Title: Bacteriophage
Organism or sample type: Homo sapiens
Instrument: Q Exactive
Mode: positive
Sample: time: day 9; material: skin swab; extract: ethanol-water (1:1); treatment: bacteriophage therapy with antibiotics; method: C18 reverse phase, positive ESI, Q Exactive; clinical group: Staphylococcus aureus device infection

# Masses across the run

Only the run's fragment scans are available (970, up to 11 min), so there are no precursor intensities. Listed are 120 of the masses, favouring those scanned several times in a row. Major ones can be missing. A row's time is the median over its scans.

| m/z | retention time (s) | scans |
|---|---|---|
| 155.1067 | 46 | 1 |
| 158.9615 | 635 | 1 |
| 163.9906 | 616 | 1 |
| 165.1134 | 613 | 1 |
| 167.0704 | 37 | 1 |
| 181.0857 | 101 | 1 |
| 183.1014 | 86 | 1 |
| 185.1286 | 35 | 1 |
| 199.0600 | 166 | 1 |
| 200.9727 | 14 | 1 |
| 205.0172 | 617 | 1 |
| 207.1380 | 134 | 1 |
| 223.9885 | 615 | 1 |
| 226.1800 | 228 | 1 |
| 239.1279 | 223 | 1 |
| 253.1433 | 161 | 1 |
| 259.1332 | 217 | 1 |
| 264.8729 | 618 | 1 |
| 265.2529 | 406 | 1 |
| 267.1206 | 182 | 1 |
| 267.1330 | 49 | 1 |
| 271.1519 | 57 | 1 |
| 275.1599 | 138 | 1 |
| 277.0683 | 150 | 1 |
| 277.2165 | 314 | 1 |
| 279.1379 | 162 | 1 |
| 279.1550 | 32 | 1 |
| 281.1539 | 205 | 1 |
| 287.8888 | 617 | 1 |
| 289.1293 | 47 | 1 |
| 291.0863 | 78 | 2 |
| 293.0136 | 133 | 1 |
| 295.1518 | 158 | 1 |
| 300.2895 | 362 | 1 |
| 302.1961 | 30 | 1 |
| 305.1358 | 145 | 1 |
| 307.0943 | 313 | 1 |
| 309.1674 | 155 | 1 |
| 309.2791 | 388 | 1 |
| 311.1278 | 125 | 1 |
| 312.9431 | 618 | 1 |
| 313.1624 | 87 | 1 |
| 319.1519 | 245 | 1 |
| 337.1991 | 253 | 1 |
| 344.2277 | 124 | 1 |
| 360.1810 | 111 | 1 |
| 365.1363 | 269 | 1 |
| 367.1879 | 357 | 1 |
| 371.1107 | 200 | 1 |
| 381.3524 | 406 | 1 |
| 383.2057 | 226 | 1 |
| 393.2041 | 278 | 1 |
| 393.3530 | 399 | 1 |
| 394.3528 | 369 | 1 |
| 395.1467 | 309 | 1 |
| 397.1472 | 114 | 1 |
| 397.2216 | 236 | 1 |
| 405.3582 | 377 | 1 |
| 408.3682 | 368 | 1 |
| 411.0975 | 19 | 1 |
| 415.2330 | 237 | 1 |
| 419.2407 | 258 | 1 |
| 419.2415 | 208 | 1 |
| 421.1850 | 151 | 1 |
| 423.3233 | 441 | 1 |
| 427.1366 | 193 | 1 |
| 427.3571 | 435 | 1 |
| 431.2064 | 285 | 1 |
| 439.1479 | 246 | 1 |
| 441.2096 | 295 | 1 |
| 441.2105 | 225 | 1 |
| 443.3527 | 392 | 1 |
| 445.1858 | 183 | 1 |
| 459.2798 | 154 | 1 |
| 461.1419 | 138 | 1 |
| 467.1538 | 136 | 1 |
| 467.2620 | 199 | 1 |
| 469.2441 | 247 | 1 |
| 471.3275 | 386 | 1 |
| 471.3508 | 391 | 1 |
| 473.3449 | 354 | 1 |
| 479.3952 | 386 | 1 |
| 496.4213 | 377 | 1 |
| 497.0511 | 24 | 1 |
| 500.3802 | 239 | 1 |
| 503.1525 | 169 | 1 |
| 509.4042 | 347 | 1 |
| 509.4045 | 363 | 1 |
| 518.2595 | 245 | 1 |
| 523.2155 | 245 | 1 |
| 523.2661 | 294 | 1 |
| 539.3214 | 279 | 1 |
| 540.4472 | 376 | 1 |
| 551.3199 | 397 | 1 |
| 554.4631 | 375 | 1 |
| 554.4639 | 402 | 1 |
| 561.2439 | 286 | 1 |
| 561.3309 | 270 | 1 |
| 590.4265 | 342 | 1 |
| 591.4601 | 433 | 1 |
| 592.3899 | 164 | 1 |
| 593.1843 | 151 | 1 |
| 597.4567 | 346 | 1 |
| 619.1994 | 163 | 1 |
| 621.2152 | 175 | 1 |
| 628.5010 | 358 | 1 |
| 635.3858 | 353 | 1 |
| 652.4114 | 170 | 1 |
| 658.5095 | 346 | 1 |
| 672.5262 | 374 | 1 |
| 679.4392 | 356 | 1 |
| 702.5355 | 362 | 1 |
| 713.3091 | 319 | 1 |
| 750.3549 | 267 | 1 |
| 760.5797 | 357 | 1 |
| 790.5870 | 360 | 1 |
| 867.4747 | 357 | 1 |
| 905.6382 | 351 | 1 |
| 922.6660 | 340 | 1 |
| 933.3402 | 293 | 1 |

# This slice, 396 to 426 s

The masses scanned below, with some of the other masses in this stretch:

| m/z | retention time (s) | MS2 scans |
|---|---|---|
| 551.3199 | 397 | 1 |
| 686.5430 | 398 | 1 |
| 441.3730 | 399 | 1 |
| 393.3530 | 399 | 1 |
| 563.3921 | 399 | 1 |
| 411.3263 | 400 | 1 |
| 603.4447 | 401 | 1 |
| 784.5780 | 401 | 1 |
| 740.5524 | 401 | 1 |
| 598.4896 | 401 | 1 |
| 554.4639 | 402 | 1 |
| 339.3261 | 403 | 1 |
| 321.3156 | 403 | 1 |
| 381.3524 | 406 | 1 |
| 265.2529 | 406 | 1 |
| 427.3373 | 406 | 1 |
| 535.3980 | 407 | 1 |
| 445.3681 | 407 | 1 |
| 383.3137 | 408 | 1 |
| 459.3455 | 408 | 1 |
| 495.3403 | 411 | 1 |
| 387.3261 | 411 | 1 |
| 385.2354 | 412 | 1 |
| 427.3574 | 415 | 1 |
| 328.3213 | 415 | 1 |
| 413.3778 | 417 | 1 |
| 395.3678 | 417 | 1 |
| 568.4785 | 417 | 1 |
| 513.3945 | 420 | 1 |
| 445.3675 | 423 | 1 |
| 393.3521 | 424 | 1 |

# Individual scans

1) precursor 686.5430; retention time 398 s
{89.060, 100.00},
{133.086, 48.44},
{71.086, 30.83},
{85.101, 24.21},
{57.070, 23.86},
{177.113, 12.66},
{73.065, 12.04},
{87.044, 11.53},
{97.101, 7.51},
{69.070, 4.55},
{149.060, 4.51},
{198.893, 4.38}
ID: [M+NH4]+ of C35H72O11; a weak lead is CCCCCCCCCCCCCCCOCCOCCOCCOCCOCCOCCOCCOCCOCCOCCO or something close to it. Likely class: Organooxygen compounds.
Candidates for C35H72O11 [M+NH4]+, with the chance of each:
- CCCCCCCCCCCCCCCOCCOCCOCCOCCOCCOCCOCCOCCOCCOCCO: 40%
- other: 60%
Fragment ions:
- m/z 57.070 C4H9+
- m/z 69.070 C5H9+
- m/z 71.086 C5H11+
- m/z 73.065 C4H9O+
- m/z 85.101 C6H13+
- m/z 87.044 C4H7O2+
- m/z 89.060 C4H9O2+
- m/z 97.101 C7H13+
- m/z 133.086 C6H13O3+
- m/z 149.060 C9H9O2+
- m/z 177.113 C8H17O4+

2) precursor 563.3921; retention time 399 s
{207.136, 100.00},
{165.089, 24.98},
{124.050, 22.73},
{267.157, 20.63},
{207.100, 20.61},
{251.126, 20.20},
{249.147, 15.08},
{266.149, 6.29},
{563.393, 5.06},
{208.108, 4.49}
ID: No annotation.

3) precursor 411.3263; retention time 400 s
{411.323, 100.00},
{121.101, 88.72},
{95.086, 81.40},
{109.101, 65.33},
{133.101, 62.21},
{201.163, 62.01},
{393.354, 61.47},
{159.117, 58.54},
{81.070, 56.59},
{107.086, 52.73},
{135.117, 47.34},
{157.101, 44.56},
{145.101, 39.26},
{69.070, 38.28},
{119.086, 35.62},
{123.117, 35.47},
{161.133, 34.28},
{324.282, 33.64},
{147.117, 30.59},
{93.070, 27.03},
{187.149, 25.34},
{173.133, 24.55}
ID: Tentative formulas, best first: C28H43O2+ 0.90. If C28H43O2+: assigned ions: 201.163 C15H21+, 187.149 C14H19+, 173.133 C13H17+, 161.133 C12H17+, 159.117 C12H15+, 157.101 C12H13+, 147.117 C11H15+, 145.101 C11H13+, 135.117 C10H15+, 133.101 C10H13+, 123.117 C9H15+, 121.101 C9H13+, 119.086 C9H11+, 109.101 C8H13+, 107.086 C8H11+, 95.086 C7H11+, 93.070 C7H9+, 81.070 C6H9+, 69.070 C5H9+.

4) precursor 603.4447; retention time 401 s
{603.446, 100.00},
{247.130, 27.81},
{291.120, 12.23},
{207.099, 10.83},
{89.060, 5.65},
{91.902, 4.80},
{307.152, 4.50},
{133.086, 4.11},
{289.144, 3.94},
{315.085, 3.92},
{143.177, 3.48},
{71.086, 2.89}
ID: Likely formula C31H64O9 ([M+Na]+, ion C31H64NaO9+). Likely class: Organooxygen compounds. Another ion of the same compound would help confirm this.
Fragment ions:
- m/z 71.086 C5H11+
- m/z 603.446 precursor

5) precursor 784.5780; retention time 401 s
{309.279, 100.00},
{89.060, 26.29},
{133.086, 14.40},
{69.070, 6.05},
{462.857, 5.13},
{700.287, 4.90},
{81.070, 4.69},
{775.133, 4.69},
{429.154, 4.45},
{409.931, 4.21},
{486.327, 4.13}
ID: Likely formula C40H78O13 ([M+NH4]+, ion C40H82NO13+). This scan alone may not settle the call.
Candidates for C40H78O13 [M+NH4]+, with the chance of each:
- CCCCCCCCC=CCCCCCCCC(=O)OCCOCCOCCOCCOCCOCCOCCOCCOCCOCCOCCO (in silico): 16%
- other: 84%
Fragment ions:
- m/z 69.070 C5H9+
- m/z 81.070 C6H9+
- m/z 89.060 C4H9O2+
- m/z 133.086 C6H13O3+
- m/z 309.279 C20H37O2+
- m/z 486.327 C22H48NO10+

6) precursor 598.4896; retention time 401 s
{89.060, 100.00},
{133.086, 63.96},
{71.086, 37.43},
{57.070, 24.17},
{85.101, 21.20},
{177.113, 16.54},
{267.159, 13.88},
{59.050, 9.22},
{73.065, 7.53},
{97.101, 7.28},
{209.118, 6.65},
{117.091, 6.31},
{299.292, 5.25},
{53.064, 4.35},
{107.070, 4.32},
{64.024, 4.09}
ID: Appears at about the same time as scan 4, and the two masses fit one molecule, C31H64O9, as [M+Na]+ there and [M+NH4]+ here. [M+NH4]+ of C31H64O9; a weak lead is CCCCCCCCCCCCCCCOCCOCCOCCOCCOCCOCCOCCOCCO or something close to it. Likely class: Organooxygen compounds.
Fragment ions:
- m/z 57.070 C4H9+
- m/z 59.050 C3H7O+
- m/z 71.086 C5H11+
- m/z 73.065 C4H9O+
- m/z 85.101 C6H13+
- m/z 97.101 C7H13+
- m/z 107.070 C4H11O3+
- m/z 117.091 C6H13O2+
- m/z 209.118 C12H17O3+
- m/z 267.159 C15H23O4+

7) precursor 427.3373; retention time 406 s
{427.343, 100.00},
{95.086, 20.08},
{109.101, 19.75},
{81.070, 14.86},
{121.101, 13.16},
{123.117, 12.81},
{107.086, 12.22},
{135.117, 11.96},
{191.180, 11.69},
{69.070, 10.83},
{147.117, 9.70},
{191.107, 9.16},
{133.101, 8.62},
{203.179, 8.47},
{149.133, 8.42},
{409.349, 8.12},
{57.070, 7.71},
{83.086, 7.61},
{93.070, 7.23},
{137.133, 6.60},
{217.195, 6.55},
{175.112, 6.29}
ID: By mass alone: 149.133 C11H17+, 147.117 C11H15+, 137.133 C10H17+, 135.117 C10H15+, 133.101 C10H13+, 123.117 C9H15+, 121.101 C9H13+, 109.101 C8H13+, 107.086 C8H11+, 95.086 C7H11+, 93.070 C7H9+, 83.086 C6H11+, 81.070 C6H9+, 69.070 C5H9+, 57.070 C4H9+. Tentative formulas, best first: C32H43+ 0.17.

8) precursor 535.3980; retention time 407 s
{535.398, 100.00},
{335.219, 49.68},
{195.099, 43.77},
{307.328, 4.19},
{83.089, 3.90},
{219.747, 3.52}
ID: Tentative composition C30H56NaO6+. This scan alone may not settle the call.
Fragment ions:
- m/z 195.099 C9H16NaO3+
- m/z 335.219 C18H32NaO4+
- m/z 535.398 precursor

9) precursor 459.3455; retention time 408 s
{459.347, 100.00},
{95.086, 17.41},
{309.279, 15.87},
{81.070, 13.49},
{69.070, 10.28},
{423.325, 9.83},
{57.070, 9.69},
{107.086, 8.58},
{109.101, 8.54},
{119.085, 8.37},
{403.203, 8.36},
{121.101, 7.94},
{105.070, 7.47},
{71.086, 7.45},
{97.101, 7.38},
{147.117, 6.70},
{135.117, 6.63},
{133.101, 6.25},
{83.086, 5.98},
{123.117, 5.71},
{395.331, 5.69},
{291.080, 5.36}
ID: Tentative composition C29H47O4+. This scan alone may not settle the call.
Fragment ions:
- m/z 57.070 C4H9+
- m/z 69.070 C5H9+
- m/z 71.086 C5H11+
- m/z 81.070 C6H9+
- m/z 83.086 C6H11+
- m/z 95.086 C7H11+
- m/z 97.101 C7H13+
- m/z 105.070 C8H9+
- m/z 107.086 C8H11+
- m/z 109.101 C8H13+
- m/z 119.085 C9H11+
- m/z 121.101 C9H13+
- m/z 123.117 C9H15+
- m/z 133.101 C10H13+
- m/z 135.117 C10H15+
- m/z 147.117 C11H15+
- m/z 309.279 C20H37O2+ (C9H10O2 lost)
- m/z 395.331 C28H43O+ (CH2O2 + H2O lost)
- m/z 423.325 C29H43O2+ (2 H2O lost)
- m/z 459.347 precursor

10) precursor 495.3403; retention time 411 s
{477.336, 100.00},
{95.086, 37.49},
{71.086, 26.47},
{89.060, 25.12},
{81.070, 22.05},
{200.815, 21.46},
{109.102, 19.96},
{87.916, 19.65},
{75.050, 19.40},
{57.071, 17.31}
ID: By mass alone: 109.102 C8H13+, 95.086 C7H11+, 89.060 C4H9O2+, 81.070 C6H9+, 71.086 C5H11+, 57.071 C4H9+.

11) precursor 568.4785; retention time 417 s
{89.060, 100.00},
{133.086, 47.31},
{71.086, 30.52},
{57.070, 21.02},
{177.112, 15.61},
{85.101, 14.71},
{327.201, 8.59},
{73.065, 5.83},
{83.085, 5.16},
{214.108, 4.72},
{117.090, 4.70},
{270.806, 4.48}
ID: [M+NH4]+ of C30H62O8; a weak lead is CCCCCCCCCCCCCCCCOCCOCCOCCOCCOCCOCCOCCO or something close to it. Likely class: Organooxygen compounds.
Fragment ions:
- m/z 57.070 C4H9+
- m/z 71.086 C5H11+
- m/z 73.065 C4H9O+
- m/z 83.085 C6H11+
- m/z 85.101 C6H13+
- m/z 117.090 C6H13O2+
- m/z 214.108 C10H16NO4+
- m/z 327.201 C14H31O8+

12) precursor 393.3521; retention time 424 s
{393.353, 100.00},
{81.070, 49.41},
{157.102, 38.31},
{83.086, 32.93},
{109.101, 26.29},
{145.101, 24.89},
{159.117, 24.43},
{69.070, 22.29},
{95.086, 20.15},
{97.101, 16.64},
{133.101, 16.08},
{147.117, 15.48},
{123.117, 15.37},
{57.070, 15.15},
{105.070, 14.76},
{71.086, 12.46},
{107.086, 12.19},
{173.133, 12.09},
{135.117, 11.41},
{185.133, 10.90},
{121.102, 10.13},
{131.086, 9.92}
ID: Tentative composition C29H45+.
Candidates, with the chance of each:
- 7alpha-Hydroxystigmasterol, CCC(C=CC(C)C1CCC2C3C(O)C=C4CC(O)CCC4(C)C3CCC12C)C(C)C as [M+H-2H2O]+: 8%
- CCC(C=CC(C)C1CCC2C3C=CC4=CC=CCC4(C)C3CCC12C)C(C)C as [M+H]+: 5%
- CCC(C=CC(C)C1CCC2C3CC=C4CC(O)CC(O)C4(C)C3CCC12C)C(C)C as [M+H-2H2O]+: 5%
- other: 82%
Fragment ions:
- m/z 57.070 C4H9+
- m/z 69.070 C5H9+
- m/z 71.086 C5H11+
- m/z 81.070 C6H9+
- m/z 83.086 C6H11+
- m/z 95.086 C7H11+
- m/z 97.101 C7H13+
- m/z 105.070 C8H9+
- m/z 107.086 C8H11+
- m/z 109.101 C8H13+
- m/z 121.102 C9H13+
- m/z 123.117 C9H15+
- m/z 131.086 C10H11+
- m/z 133.101 C10H13+
- m/z 135.117 C10H15+
- m/z 145.101 C11H13+
- m/z 147.117 C11H15+
- m/z 157.102 C12H13+
- m/z 159.117 C12H15+
- m/z 173.133 C13H17+
- m/z 185.133 C14H17+
- m/z 393.353 precursor

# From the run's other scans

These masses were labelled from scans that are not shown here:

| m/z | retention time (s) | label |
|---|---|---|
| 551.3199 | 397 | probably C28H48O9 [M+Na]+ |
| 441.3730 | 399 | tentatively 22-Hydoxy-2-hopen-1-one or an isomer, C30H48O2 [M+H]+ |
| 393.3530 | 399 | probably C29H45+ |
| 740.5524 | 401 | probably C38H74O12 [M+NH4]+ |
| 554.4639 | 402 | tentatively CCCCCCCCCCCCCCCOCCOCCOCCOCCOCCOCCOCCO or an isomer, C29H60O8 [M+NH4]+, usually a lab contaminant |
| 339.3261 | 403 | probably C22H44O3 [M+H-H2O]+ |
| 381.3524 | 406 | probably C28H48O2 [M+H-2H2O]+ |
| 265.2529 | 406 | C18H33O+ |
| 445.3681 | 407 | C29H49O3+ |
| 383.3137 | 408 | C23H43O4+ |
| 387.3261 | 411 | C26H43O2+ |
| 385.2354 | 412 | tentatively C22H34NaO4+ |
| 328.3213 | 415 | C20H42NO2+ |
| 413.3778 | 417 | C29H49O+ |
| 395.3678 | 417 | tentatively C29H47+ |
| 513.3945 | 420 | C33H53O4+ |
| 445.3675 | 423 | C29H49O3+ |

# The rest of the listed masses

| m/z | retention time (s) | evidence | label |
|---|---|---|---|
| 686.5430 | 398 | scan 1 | tentatively CCCCCCCCCCCCCCCOCCOCCOCCOCCOCCOCCOCCOCCOCCOCCO or an isomer, C35H72O11 [M+NH4]+, usually a lab contaminant |
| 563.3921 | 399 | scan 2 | unassigned |
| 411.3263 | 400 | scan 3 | unassigned |
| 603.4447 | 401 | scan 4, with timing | probably [M+Na]+ of the molecule that gives 598.4896 (tentatively CCCCCCCCCCCCCCCOCCOCCOCCOCCOCCOCCOCCOCCO or an isomer), usually a lab contaminant |
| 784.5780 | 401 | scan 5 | probably C40H78O13 [M+NH4]+ |
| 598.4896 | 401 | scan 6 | tentatively CCCCCCCCCCCCCCCOCCOCCOCCOCCOCCOCCOCCOCCO or an isomer, C31H64O9 [M+NH4]+, usually a lab contaminant |
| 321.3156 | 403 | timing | probably [M+H-2H2O]+ of the molecule that gives 339.3261 (C22H44O3) |
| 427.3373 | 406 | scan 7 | unassigned |
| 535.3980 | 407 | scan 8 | tentatively C30H56NaO6+ |
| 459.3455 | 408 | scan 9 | tentatively C29H47O4+ |
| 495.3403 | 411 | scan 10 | unassigned |
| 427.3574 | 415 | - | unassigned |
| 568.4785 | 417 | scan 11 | tentatively CCCCCCCCCCCCCCCCOCCOCCOCCOCCOCCOCCOCCO or an isomer, C30H62O8 [M+NH4]+, usually a lab contaminant |
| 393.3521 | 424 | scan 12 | tentatively C29H45+ |

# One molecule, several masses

- At 401 s, 2 masses probably come from one molecule, tentatively CCCCCCCCCCCCCCCOCCOCCOCCOCCOCCOCCOCCOCCO or an isomer (C31H64O9), usually a lab contaminant: 598.4896 [M+NH4]+ and 603.4447 [M+Na]+.
- At 403 s, 2 masses probably come from one molecule, C22H44O3: 339.3261 [M+H-H2O]+ and 321.3156 [M+H-2H2O]+.